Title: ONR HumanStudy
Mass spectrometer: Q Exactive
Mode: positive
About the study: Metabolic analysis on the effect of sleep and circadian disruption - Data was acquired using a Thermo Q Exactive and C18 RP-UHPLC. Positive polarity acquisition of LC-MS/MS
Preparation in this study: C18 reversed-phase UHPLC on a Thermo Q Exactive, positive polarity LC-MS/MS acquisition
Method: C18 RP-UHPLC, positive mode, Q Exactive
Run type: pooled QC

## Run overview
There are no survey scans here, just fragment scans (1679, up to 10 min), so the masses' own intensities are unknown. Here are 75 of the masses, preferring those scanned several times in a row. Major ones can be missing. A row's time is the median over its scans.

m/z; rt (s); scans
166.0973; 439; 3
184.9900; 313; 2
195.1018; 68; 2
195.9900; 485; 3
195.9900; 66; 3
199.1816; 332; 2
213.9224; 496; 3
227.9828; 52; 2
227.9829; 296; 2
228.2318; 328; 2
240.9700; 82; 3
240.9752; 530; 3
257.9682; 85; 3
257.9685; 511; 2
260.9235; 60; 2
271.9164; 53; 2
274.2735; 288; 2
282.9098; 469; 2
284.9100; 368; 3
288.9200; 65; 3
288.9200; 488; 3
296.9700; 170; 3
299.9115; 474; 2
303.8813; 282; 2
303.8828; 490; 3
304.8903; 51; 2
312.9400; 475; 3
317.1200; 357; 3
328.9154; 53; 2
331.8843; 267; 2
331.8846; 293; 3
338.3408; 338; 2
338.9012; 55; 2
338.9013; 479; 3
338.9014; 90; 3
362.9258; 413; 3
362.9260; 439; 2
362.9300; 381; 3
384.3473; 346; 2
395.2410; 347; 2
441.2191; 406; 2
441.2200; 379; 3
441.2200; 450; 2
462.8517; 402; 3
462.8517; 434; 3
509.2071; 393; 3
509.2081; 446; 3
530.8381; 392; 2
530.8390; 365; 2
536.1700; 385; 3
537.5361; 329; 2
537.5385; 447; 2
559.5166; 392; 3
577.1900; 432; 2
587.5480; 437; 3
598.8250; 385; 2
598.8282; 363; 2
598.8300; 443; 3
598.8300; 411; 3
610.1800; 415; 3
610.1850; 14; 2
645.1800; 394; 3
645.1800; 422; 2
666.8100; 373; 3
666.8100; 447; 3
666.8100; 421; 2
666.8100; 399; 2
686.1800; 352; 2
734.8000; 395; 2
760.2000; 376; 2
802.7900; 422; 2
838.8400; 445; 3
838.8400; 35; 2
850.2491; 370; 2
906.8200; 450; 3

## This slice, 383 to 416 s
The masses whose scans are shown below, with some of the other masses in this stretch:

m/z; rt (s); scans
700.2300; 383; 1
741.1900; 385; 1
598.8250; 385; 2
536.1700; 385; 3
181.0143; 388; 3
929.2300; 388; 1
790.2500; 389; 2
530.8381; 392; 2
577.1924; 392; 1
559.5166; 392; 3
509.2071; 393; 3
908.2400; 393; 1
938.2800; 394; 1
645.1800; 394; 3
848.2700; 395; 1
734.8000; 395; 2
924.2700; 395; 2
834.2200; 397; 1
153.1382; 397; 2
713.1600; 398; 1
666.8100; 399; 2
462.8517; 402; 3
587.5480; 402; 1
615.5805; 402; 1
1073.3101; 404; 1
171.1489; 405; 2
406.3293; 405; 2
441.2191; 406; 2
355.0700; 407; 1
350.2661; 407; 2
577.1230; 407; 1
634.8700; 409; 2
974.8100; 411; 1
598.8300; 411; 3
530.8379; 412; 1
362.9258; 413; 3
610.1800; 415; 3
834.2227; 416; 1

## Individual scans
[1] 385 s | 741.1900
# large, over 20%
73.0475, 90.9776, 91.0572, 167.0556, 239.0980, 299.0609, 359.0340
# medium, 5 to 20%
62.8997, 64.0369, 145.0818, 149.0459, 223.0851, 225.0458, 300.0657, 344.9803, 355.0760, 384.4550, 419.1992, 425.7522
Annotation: Likely siloxane background ion. (p = 0.95)

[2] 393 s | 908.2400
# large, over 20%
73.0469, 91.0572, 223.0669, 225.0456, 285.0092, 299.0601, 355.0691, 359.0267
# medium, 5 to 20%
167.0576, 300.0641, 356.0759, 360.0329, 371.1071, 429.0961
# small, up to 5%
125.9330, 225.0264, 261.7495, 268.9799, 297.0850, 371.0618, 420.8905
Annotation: Likely siloxane background ion. (p = 0.95)

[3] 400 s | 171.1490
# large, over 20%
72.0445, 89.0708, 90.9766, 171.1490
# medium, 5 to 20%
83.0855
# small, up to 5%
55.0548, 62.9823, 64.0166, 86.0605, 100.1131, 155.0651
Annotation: Likely 3-Cyclohexyl-1,1-dimethylurea, CN(C)C(=O)NC1CCCCC1 (C9H18N2O, [M+H]+). (p = 0.71).
Assigned peaks: 72.0445: C3H6NO+ (C6H13N lost); 83.0855: C6H11+ (C3H8N2O lost); 89.0708: C3H9N2O+ (C6H10 lost); 171.1490: C9H19N2O+ (precursor)
Ranked candidates for C9H18N2O [M+H]+: 3-Cyclohexyl-1,1-dimethylurea, CN(C)C(=O)NC1CCCCC1, p=0.71; something else, p=0.29

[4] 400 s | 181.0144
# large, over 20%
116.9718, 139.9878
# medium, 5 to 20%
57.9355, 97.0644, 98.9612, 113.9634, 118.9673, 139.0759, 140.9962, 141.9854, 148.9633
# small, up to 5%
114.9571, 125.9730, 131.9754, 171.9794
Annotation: Likely inorganic or metal-containing ion. (p = 0.80)

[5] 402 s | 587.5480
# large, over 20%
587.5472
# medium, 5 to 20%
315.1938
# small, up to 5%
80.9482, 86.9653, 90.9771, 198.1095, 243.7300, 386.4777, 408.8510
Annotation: Likely inorganic or metal-containing ion. (p = 0.80)

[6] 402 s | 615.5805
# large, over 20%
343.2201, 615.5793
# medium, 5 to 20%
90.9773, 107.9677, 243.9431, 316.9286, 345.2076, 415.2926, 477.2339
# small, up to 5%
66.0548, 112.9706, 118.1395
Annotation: Best ion formula, uncertain: C38H76N2NaO2+. Another ion of the same compound would help confirm this.

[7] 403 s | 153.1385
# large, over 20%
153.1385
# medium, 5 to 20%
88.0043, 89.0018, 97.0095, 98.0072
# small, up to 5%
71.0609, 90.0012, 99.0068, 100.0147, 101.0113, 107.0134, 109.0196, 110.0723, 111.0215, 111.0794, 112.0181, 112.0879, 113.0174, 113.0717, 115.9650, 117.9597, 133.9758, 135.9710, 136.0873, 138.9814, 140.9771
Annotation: Ion formula C9H17N2+; adduct and structure open. Another ion of the same compound would help confirm this.

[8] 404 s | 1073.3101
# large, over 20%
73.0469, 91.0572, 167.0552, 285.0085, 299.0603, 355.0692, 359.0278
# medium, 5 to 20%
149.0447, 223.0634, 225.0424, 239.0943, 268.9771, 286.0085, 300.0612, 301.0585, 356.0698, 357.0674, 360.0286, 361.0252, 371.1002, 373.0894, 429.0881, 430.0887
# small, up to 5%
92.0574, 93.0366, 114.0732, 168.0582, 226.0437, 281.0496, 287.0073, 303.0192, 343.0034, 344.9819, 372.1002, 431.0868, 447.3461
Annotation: Likely siloxane background ion. (p = 0.95)

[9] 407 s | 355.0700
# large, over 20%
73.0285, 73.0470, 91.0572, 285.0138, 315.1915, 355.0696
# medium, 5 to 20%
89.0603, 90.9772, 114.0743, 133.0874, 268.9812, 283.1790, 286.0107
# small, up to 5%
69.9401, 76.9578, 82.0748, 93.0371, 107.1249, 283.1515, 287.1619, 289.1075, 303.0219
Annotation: No formula scored well. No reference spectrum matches.

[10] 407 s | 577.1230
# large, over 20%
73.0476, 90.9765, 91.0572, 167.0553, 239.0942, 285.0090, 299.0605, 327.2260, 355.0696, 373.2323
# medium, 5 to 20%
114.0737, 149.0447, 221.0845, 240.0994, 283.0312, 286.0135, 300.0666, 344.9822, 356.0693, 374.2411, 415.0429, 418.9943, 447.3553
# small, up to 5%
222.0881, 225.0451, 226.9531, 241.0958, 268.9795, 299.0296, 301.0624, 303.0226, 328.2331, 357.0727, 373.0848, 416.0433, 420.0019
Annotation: Likely siloxane background ion. (p = 0.95)

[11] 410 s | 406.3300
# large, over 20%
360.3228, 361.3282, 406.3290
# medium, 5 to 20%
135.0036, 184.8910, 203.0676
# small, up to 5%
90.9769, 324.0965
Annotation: Best ion formula, uncertain: C25H44NO3+. A better scan would help confirm this.

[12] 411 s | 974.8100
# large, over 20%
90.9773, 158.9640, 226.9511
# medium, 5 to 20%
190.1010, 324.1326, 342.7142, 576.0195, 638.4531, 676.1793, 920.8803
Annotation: Likely salt cluster ion. (p = 0.88)

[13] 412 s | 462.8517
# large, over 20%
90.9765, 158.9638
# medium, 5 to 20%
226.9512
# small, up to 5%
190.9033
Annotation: Reads as salt cluster ion (C4H8O10Cl2Na6K+). (p = 0.87)

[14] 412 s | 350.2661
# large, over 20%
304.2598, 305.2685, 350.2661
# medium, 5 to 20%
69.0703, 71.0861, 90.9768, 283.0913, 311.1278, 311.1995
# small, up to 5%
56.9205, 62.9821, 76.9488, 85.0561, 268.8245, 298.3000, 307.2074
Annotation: Neutral losses: CH2O2 to 304.2598. No formula scored well. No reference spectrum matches.

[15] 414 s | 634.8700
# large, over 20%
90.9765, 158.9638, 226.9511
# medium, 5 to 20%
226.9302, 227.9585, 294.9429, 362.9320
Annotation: Likely inorganic or metal-containing ion. (p = 0.80)

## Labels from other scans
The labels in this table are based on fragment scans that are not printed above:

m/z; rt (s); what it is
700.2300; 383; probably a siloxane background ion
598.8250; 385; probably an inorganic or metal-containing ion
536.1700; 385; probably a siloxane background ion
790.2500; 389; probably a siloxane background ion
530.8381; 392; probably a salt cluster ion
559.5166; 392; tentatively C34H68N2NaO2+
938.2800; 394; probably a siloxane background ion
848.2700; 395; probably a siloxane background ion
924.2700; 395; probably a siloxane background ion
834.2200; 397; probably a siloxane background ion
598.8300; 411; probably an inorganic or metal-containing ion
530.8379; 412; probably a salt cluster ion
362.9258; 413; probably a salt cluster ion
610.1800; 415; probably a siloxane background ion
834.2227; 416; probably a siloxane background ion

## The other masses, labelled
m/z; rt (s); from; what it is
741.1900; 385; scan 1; probably a siloxane background ion
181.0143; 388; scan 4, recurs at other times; probably an inorganic or metal-containing ion (perhaps background, or a peak's tail)
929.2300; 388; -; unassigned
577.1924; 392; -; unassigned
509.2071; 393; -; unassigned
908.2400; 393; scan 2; probably a siloxane background ion
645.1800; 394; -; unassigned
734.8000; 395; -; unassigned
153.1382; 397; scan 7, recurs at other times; probably C9H17N2+ (perhaps background, or a peak's tail)
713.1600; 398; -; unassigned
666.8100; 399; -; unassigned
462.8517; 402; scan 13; probably a salt cluster ion
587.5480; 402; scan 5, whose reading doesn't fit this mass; unassigned
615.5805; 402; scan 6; tentatively C38H76N2NaO2+
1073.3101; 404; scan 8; probably a siloxane background ion
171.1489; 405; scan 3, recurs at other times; likely 3-Cyclohexyl-1,1-dimethylurea, C9H18N2O [M+H]+ (perhaps background, or a peak's tail)
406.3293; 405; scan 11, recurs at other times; tentatively C25H44NO3+ (perhaps background, or a peak's tail)
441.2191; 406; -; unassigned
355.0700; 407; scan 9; unassigned
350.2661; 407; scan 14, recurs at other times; unassigned (perhaps background, or a peak's tail)
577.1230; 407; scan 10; probably a siloxane background ion
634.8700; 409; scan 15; probably an inorganic or metal-containing ion
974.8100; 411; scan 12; probably a salt cluster ion